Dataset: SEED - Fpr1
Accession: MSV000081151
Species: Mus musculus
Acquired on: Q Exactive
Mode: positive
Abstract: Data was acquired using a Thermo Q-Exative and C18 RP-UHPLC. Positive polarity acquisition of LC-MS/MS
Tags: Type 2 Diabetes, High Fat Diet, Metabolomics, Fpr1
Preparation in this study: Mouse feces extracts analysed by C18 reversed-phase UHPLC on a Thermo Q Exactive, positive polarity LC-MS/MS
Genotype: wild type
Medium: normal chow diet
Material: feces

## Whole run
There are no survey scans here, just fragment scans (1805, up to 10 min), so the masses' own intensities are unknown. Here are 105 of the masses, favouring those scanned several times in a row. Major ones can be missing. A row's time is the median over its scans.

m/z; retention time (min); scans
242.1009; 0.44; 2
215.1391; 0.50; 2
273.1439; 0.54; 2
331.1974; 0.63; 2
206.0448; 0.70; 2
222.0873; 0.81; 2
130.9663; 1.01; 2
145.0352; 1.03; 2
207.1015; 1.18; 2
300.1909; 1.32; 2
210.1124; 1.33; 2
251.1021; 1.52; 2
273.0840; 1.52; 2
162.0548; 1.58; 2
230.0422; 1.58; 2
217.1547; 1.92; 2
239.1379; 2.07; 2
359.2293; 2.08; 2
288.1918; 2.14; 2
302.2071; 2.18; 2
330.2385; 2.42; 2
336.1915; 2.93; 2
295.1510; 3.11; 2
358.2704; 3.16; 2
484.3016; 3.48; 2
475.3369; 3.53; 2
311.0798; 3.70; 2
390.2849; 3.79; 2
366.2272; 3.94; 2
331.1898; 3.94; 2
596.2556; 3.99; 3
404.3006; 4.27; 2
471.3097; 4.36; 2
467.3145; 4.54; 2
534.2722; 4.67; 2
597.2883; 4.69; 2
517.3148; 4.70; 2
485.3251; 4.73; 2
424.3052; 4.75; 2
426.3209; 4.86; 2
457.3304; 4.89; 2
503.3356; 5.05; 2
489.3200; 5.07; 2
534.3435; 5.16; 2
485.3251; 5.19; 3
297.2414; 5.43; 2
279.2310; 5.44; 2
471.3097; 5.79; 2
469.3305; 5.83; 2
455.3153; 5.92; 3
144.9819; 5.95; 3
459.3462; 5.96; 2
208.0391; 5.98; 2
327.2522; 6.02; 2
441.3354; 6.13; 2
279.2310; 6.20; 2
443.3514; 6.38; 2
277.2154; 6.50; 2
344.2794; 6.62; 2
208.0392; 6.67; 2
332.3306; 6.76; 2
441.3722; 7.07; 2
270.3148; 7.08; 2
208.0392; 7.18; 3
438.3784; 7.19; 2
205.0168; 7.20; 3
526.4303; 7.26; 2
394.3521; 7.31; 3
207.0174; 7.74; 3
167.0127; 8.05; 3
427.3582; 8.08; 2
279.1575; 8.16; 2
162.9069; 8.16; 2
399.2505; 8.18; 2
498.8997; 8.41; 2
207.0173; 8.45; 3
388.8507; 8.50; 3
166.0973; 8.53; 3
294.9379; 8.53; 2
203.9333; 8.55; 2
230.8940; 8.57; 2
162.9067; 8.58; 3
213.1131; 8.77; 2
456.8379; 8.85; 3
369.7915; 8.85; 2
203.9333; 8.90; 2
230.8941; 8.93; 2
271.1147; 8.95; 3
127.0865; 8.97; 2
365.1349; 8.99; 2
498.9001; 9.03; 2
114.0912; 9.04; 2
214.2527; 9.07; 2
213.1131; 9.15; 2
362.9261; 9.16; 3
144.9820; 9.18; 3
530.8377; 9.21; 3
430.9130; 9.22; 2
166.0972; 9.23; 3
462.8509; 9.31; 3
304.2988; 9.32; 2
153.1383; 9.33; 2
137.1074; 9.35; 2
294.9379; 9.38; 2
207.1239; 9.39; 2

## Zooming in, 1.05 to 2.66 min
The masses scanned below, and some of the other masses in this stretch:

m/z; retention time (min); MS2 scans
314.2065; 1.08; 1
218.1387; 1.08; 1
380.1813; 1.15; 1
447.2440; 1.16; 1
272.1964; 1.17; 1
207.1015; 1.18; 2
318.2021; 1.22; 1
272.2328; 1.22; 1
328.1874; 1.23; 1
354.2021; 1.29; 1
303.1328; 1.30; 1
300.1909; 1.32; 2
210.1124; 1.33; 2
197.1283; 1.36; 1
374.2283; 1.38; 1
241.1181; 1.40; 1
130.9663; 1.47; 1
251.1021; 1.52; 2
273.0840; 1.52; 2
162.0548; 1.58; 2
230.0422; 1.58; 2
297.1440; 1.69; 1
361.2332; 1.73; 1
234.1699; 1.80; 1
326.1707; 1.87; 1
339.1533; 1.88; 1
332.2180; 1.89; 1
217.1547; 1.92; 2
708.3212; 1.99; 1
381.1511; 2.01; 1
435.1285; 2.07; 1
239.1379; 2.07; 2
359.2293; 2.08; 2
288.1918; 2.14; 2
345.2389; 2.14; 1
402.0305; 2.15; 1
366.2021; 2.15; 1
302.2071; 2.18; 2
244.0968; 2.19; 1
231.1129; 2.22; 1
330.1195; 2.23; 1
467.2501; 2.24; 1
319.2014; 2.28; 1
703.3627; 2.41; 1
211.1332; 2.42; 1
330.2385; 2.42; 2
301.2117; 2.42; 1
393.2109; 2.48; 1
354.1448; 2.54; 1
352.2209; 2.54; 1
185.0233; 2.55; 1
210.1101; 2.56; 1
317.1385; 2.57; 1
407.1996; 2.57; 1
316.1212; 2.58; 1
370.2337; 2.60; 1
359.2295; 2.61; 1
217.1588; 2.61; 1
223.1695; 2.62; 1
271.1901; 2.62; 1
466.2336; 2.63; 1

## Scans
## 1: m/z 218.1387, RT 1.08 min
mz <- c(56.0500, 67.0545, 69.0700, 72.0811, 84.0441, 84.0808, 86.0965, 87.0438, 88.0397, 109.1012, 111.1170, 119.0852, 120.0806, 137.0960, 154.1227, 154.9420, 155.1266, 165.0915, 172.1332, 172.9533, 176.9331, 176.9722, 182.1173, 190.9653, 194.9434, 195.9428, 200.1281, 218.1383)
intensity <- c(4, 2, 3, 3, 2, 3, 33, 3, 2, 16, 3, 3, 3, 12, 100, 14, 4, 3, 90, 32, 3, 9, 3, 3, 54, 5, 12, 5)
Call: The ion is C10H20NO4+. Class: Carboxylic acids and derivatives.
Fragment ions:
86.0965 = C5H12N+ loss of C5H8O4
109.1012 = C8H13+ loss of C2H7NO4
137.0960 = C9H13O+
154.1227 = C9H16NO+ loss of CH2O2 + H2O
172.1332 = C9H18NO2+ loss of CH2O2
200.1281 = C10H18NO3+ loss of H2O
218.1383 = C10H20NO4+ (precursor)

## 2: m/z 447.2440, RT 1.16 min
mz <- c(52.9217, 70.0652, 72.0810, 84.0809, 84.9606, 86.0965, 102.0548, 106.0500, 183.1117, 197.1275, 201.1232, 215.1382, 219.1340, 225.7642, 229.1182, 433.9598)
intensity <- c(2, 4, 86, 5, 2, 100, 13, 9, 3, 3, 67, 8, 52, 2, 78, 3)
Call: Likely formula C19H34N4O8 ([M+H]+, ion C19H35N4O8+). Class: Polypeptides.
Chance of each structure for C19H34N4O8 [M+H]+:
CCC(C)C(NC(=O)C(CCC(=O)O)NC(=O)C(N)C(C)C)C(=O)NC(CO)C(=O)O (in silico) (0.16)
other (0.84)
Fragment ions:
72.0810 = C4H10N+
84.0809 = C5H10N+
86.0965 = C5H12N+
102.0548 = C4H8NO2+
106.0500 = C3H8NO3+
201.1232 = C9H17N2O3+
215.1382 = C10H19N2O3+
219.1340 = C9H19N2O4+
229.1182 = C10H17N2O4+

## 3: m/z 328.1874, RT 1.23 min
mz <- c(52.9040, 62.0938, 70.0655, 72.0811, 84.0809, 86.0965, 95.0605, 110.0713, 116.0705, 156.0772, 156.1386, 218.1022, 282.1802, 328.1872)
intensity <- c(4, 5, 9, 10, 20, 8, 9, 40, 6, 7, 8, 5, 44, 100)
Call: Likely formula C15H25N3O5 ([M+H]+, ion C15H26N3O5+). Class: Carboxylic acids and derivatives.
Chance of each structure for C15H25N3O5 [M+H]+:
O=C(CCCCCCC(O)CO)NC(Cc1cnc[nH]1)C(=O)O (in silico) (0.11)
other (0.89)
Fragment ions:
70.0655 = C4H8N+
72.0811 = C4H10N+
84.0809 = C5H10N+
86.0965 = C5H12N+
95.0605 = C5H7N2+
110.0713 = C5H8N3+
116.0705 = C5H10NO2+
156.0772 = C6H10N3O2+ loss of C9H16O3
156.1386 = C9H18NO+ loss of C6H8N2O4
218.1022 = C9H16NO5+ loss of C6H10N2
282.1802 = C14H24N3O3+ loss of CH2O2
328.1872 = C15H26N3O5+ (precursor)

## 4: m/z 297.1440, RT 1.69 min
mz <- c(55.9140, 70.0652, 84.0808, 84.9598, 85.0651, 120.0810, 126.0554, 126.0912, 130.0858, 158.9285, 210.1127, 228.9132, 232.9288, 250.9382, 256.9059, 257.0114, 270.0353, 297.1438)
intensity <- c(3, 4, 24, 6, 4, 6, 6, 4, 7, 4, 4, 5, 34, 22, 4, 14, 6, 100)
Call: Best ion formula, uncertain: C14H21N2O5+. This ion alone may not settle the call.

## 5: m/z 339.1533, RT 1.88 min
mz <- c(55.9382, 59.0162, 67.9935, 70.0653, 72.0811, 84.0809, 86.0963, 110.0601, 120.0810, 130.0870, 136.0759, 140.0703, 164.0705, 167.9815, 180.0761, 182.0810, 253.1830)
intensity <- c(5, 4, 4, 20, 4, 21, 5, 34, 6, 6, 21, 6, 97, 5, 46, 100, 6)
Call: By mass alone: 136.0759 C8H10NO+, 130.0870 C6H12NO2+, 120.0810 C8H10N+, 110.0601 C6H8NO+, 86.0963 C5H12N+, 84.0809 C5H10N+, 70.0653 C4H8N+.

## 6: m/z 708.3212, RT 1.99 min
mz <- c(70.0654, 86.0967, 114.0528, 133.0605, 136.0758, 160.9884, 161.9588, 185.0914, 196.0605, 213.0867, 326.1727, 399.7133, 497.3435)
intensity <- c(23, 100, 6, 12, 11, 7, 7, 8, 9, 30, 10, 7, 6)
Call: By mass alone: 136.0758 C8H10NO+, 86.0967 C5H12N+, 70.0654 C4H8N+.

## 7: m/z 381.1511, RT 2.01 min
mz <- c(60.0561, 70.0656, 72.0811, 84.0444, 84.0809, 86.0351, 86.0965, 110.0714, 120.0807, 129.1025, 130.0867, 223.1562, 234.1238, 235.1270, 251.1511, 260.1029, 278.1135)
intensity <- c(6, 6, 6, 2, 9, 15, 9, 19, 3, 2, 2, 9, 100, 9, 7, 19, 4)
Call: By mass alone: 86.0965 C5H12N+, 84.0809 C5H10N+, 72.0811 C4H10N+, 70.0656 C4H8N+.

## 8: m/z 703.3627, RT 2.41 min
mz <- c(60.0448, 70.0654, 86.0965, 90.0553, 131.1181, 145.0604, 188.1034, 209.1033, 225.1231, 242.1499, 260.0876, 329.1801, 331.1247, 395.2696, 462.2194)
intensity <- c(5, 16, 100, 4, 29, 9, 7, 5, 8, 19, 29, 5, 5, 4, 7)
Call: Likely formula C29H50N8O12 ([M+H]+, ion C29H51N8O12+).
Fragment ions:
60.0448 = C2H6NO+
70.0654 = C4H8N+
86.0965 = C5H12N+
131.1181 = C6H15N2O+
145.0604 = C5H9N2O3+
188.1034 = C7H14N3O3+
209.1033 = C9H13N4O2+
225.1231 = C11H17N2O3+
242.1499 = C11H20N3O3+
260.0876 = C9H14N3O6+
329.1801 = C13H29O9+
462.2194 = C18H32N5O9+

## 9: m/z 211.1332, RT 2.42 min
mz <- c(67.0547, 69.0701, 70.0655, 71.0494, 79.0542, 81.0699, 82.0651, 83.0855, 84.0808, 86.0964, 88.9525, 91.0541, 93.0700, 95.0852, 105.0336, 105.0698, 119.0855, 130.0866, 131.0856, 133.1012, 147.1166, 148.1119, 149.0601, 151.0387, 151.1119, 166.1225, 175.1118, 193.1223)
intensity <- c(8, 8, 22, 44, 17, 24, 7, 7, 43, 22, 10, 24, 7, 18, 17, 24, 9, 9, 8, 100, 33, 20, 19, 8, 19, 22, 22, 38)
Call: Mass differences fit H2O to 193.1223, 2 H2O to 175.1118, C2H4O2 to 151.1119, CH2O2 + H2O to 147.1166. By mass alone: 151.1119 C10H15O+, 148.1119 C10H14N+, 147.1166 C11H15+, 133.1012 C10H13+, 119.0855 C9H11+, 105.0698 C8H9+, 95.0852 C7H11+, 93.0700 C7H9+, 91.0541 C7H7+, 86.0964 C5H12N+, 83.0855 C6H11+, 81.0699 C6H9+, 79.0542 C6H7+, 71.0494 C4H7O+, 69.0701 C5H9+, 67.0547 C5H7+.

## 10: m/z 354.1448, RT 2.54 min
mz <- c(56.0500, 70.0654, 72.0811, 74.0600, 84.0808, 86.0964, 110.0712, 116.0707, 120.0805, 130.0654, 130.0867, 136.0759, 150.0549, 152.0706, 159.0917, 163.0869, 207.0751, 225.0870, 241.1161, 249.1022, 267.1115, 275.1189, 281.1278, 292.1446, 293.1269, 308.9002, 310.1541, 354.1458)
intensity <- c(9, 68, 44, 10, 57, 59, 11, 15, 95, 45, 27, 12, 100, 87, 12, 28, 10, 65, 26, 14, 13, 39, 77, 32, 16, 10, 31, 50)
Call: Likely formula C19H19N3O4 ([M+H]+, ion C19H20N3O4+).
Chance of each structure for C19H19N3O4 [M+H]+:
Cc1ncc(CO)c(C2NC(C(=O)O)Cc3c2[nH]c2ccccc32)c1O (0.46)
Cc1ncc(CO)c(C=NC(Cc2c[nH]c3ccccc23)C(=O)O)c1O (0.09)
O=C(O)C1=CC(=CC=NC(Cc2c[nH]c3ccccc23)C(=O)O)CCN1 (0.03)
other (0.42)
Fragment ions:
56.0500 = C3H6N+
70.0654 = C4H8N+
72.0811 = C4H10N+
74.0600 = C3H8NO+
84.0808 = C5H10N+
86.0964 = C5H12N+
110.0712 = C5H8N3+
116.0707 = C5H10NO2+
120.0805 = C8H10N+
130.0654 = C9H8N+
130.0867 = C6H12NO2+
136.0759 = C8H10NO+
150.0549 = C8H8NO2+
152.0706 = C8H10NO2+
159.0917 = C10H11N2+ loss of C9H9NO4
163.0869 = C9H11N2O+ loss of C10H9NO3
225.0870 = C10H13N2O4+ loss of C9H7N
249.1022 = C16H13N2O+ loss of C3H7NO3
267.1115 = C16H15N2O2+ loss of C3H5NO2
275.1189 = C18H15N2O+ loss of CH5NO3
281.1278 = C17H17N2O2+ loss of C2H3NO2
292.1446 = C18H18N3O+ loss of CH2O3
293.1269 = C18H17N2O2+ loss of CH3NO2
310.1541 = C18H20N3O2+ loss of CO2
354.1458 = C19H20N3O4+ (precursor)

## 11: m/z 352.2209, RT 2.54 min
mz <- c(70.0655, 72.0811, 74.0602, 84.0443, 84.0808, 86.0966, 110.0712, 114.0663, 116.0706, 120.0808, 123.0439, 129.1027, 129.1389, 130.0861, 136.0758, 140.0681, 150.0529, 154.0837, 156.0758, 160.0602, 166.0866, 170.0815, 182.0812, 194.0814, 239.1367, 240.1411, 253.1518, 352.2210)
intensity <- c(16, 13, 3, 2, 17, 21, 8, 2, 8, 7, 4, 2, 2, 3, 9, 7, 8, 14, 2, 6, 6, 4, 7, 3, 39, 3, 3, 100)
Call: Likely formula C16H31N3O4 ([M+Na]+, ion C16H31N3NaO4+).
Chance of each structure for C16H31N3O4 [M+Na]+:
Val-Val-Ile, CCC(C)C(NC(=O)C(NC(=O)C(N)C(C)C)C(C)C)C(=O)O (0.10)
Val-Val-Leu, CC(C)CC(NC(=O)C(NC(=O)C(N)C(C)C)C(C)C)C(=O)O (0.03)
other (0.87)
Fragment ions:
70.0655 = C4H8N+
72.0811 = C4H10N+
74.0602 = C3H8NO+
84.0443 = C4H6NO+
84.0808 = C5H10N+
86.0966 = C5H12N+
110.0712 = C5H8N3+
114.0663 = C4H8N3O+
116.0706 = C5H10NO2+
120.0808 = C8H10N+
123.0439 = C7H7O2+
129.1027 = C6H13N2O+
129.1389 = C7H17N2+
130.0861 = C6H12NO2+
136.0758 = C8H10NO+
140.0681 = C5H11NNaO2+
150.0529 = C6H9NNaO2+
154.0837 = C6H13NNaO2+ loss of C10H18N2O2
160.0602 = C6H10NO4+ loss of C10H21N2Na
166.0866 = C9H12NO2+
170.0815 = C8H12NO3+ loss of C8H19N2NaO
182.0812 = C9H12NO3+
239.1367 = C10H20N2NaO3+ loss of C6H11NO
253.1518 = C11H22N2NaO3+ loss of C5H9NO
352.2210 = C16H31N3NaO4+ (precursor)

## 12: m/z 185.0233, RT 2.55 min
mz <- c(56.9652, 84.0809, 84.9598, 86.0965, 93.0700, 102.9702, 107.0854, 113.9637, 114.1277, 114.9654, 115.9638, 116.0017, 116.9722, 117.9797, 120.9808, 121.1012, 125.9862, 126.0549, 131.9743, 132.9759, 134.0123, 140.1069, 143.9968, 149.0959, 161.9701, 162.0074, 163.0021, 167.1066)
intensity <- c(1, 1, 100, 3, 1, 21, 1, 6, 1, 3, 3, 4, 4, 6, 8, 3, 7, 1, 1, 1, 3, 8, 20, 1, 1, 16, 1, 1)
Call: Reads as calcium adduct ion (CaC5H9N2O3+).

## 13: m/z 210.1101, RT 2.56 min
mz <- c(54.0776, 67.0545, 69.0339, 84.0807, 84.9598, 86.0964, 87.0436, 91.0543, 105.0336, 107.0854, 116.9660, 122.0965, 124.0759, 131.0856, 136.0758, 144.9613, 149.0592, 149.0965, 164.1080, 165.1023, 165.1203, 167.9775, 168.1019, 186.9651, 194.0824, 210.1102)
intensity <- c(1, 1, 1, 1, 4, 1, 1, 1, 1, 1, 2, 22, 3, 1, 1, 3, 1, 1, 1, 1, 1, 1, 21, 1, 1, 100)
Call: Not annotated.

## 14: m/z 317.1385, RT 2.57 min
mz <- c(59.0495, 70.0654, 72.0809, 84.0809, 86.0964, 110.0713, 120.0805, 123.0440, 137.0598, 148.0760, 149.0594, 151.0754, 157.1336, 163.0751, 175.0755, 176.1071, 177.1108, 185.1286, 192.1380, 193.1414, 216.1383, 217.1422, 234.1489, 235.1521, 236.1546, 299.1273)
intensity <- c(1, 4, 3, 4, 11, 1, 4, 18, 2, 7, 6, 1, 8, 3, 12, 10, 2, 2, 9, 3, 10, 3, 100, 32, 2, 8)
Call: By mass alone: 157.1336 C8H17N2O+, 123.0440 C7H7O2+, 86.0964 C5H12N+.

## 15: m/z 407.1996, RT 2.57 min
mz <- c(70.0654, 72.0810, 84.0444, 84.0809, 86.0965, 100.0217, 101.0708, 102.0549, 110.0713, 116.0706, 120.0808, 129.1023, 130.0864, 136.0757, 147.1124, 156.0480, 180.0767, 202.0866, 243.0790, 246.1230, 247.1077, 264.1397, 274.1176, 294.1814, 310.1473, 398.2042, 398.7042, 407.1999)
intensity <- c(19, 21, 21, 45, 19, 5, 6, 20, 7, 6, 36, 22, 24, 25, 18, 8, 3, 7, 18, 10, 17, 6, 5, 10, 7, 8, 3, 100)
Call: By mass alone: 147.1124 C6H15N2O2+, 136.0757 C8H10NO+, 130.0864 C6H12NO2+, 129.1023 C6H13N2O+, 120.0808 C8H10N+, 116.0706 C5H10NO2+, 110.0713 C5H8N3+, 102.0549 C4H8NO2+, 101.0708 C4H9N2O+, 86.0965 C5H12N+, 84.0809 C5H10N+, 84.0444 C4H6NO+, 72.0810 C4H10N+, 70.0654 C4H8N+. Tentative formulas, best first: C21H31N2O4S+, score 0.44.

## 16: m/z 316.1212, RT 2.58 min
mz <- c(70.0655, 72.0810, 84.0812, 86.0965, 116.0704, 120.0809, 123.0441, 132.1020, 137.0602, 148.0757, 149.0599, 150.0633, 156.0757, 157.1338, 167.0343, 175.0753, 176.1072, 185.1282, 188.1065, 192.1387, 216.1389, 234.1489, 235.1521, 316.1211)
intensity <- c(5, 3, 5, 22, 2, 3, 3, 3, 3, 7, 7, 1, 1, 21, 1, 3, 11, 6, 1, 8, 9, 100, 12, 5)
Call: Best ion formula, uncertain: C14H22NO5S+.
Fragment ions:
70.0655 = C4H8N+
84.0812 = C5H10N+
86.0965 = C5H12N+
148.0757 = C9H10NO+ loss of C5H12O4S
149.0599 = C9H9O2+ loss of C5H13NO3S
176.1072 = C11H14NO+ loss of C3H8O4S
192.1387 = C12H18NO+ loss of C2H4O4S
216.1389 = C14H18NO+
234.1489 = C14H20NO2+ loss of H2O3S
316.1211 = C14H22NO5S+ (precursor)

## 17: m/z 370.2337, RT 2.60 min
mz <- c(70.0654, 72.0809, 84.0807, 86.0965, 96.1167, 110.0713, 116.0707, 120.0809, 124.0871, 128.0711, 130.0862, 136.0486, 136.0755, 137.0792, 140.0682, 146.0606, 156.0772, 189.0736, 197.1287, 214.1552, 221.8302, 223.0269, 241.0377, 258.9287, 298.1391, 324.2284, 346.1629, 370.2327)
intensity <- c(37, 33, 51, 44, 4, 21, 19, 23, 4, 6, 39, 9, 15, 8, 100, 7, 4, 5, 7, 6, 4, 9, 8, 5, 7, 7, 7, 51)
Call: By mass alone: 130.0862 C6H12NO2+, 128.0711 C6H10NO2+, 120.0809 C8H10N+, 116.0707 C5H10NO2+, 110.0713 C5H8N3+, 86.0965 C5H12N+, 84.0807 C5H10N+, 72.0809 C4H10N+, 70.0654 C4H8N+.

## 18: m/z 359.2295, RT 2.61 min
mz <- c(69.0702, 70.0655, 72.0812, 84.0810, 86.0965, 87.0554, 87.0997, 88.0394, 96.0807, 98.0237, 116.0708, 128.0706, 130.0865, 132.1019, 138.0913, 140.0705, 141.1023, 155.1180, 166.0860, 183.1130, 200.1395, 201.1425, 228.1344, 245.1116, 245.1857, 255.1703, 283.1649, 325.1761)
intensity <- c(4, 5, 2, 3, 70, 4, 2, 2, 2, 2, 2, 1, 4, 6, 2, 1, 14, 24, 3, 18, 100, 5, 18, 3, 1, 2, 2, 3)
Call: [M+H]+ of C16H30N4O5; a weak lead is Asn-Leu-Ile, CCC(C)C(NC(=O)C(CC(C)C)NC(=O)C(N)CC(N)=O)C(=O)O or something close to it. Class: Polypeptides.
Fragment ions:
70.0655 = C4H8N+
86.0965 = C5H12N+
132.1019 = C6H14NO2+
141.1023 = C7H13N2O+
155.1180 = C8H15N2O+
183.1130 = C9H15N2O2+ loss of C7H16N2O3
200.1395 = C9H18N3O2+ loss of C7H13NO3
228.1344 = C10H18N3O3+ loss of C6H13NO2

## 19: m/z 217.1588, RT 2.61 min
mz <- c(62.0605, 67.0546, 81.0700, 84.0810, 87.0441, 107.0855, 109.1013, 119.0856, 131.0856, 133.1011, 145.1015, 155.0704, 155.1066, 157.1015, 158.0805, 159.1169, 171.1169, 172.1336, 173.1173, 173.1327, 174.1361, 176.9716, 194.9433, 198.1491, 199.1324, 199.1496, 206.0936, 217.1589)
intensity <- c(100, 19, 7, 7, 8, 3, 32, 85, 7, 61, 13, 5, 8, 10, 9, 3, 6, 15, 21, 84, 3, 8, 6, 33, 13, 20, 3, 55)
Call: The ion is C15H21O+.
Fragment ions:
67.0546 = C5H7+ loss of C10H14O
81.0700 = C6H9+ loss of C9H12O
109.1013 = C8H13+ loss of C7H8O
119.0856 = C9H11+ loss of C6H10O
131.0856 = C10H11+ loss of C5H10O
133.1011 = C10H13+ loss of C5H8O
145.1015 = C11H13+ loss of C4H8O
157.1015 = C12H13+ loss of C3H8O
171.1169 = C13H15+ loss of C2H6O
173.1327 = C13H17+ loss of C2H4O
217.1589 = C15H21O+ (precursor)

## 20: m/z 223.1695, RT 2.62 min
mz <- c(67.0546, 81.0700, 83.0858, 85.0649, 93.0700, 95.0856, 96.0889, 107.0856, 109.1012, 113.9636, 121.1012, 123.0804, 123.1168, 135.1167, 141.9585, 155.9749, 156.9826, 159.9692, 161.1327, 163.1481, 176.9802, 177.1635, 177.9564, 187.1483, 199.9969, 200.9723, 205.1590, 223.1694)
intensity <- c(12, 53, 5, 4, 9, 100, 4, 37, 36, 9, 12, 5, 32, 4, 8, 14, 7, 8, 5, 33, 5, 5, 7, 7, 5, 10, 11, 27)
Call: Likely formula C14H22O2 ([M+H]+, ion C14H23O2+).
Fragment ions:
67.0546 = C5H7+ loss of C9H16O2
81.0700 = C6H9+ loss of C8H14O2
83.0858 = C6H11+ loss of C8H12O2
85.0649 = C5H9O+ loss of C9H14O
93.0700 = C7H9+ loss of C7H14O2
95.0856 = C7H11+ loss of C7H12O2
107.0856 = C8H11+ loss of C6H12O2
109.1012 = C8H13+ loss of C6H10O2
121.1012 = C9H13+ loss of C5H10O2
123.0804 = C8H11O+ loss of C6H12O
123.1168 = C9H15+ loss of C5H8O2
135.1167 = C10H15+ loss of C4H8O2
161.1327 = C12H17+ loss of C2H6O2
163.1481 = C12H19+ loss of C2H4O2
177.1635 = C13H21+ loss of CH2O2
187.1483 = C14H19+ loss of 2 H2O
205.1590 = C14H21O+ loss of H2O
223.1694 = C14H23O2+ (precursor)

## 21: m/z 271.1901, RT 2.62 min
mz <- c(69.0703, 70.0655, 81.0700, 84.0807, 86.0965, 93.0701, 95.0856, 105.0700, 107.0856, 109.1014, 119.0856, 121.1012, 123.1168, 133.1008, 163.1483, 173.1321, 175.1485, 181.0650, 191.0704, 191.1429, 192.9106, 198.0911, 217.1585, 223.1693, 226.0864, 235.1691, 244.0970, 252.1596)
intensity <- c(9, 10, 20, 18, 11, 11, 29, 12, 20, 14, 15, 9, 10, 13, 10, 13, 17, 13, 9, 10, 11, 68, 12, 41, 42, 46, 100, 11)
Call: Mass differences fit 2 H2O to 235.1691, 3 H2O to 217.1585. By mass alone: 163.1483 C12H19+, 123.1168 C9H15+, 121.1012 C9H13+, 109.1014 C8H13+, 107.0856 C8H11+, 95.0856 C7H11+, 93.0701 C7H9+, 86.0965 C5H12N+, 84.0807 C5H10N+, 81.0700 C6H9+, 70.0655 C4H8N+, 69.0703 C5H9+.

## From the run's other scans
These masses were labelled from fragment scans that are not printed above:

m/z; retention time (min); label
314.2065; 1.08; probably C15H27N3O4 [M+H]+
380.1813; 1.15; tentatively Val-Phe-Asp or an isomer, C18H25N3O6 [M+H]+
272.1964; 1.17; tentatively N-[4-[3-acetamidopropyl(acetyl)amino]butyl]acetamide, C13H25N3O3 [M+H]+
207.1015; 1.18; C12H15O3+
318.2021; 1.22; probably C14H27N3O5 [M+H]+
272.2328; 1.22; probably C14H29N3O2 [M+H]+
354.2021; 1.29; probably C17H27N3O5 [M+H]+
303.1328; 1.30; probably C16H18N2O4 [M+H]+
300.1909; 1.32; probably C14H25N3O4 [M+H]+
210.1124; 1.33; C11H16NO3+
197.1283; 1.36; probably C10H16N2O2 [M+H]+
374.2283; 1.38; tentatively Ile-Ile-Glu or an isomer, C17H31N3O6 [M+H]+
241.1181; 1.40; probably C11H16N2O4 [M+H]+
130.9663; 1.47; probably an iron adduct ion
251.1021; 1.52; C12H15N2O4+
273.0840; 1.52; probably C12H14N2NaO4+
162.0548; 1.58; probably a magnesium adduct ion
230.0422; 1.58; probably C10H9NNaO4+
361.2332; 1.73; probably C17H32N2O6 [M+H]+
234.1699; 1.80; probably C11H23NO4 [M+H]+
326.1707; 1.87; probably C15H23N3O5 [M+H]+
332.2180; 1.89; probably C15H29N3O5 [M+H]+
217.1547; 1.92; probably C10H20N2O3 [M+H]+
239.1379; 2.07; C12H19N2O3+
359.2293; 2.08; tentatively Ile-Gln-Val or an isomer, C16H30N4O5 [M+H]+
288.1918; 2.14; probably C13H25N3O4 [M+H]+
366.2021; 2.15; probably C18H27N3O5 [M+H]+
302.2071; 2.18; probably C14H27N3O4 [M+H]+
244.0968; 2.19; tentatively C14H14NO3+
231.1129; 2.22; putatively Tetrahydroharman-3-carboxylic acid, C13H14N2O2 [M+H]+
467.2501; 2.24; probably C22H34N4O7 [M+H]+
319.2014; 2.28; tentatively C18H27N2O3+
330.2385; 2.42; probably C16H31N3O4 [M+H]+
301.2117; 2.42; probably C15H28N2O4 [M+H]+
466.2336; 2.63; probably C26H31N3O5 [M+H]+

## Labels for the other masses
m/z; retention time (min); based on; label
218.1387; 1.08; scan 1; C10H20NO4+
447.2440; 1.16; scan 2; probably C19H34N4O8 [M+H]+
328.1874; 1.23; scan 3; probably C15H25N3O5 [M+H]+
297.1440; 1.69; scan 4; tentatively C14H21N2O5+
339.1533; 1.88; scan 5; unknown
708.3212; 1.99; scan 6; unknown
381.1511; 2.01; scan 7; unknown
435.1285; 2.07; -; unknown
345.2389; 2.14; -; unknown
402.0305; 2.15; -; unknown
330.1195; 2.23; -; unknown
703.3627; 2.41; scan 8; probably C29H50N8O12 [M+H]+
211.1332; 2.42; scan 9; unknown
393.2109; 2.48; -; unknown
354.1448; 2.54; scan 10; probably C19H19N3O4 [M+H]+
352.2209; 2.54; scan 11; probably C16H31N3O4 [M+Na]+
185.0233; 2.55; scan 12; probably a calcium adduct ion
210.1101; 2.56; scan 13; unknown
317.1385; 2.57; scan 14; unknown
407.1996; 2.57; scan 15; unknown
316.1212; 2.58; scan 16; tentatively C14H22NO5S+
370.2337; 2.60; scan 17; unknown
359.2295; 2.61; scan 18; tentatively Asn-Leu-Ile or an isomer, C16H30N4O5 [M+H]+
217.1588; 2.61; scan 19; C15H21O+
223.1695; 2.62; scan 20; probably C14H22O2 [M+H]+
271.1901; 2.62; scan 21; unknown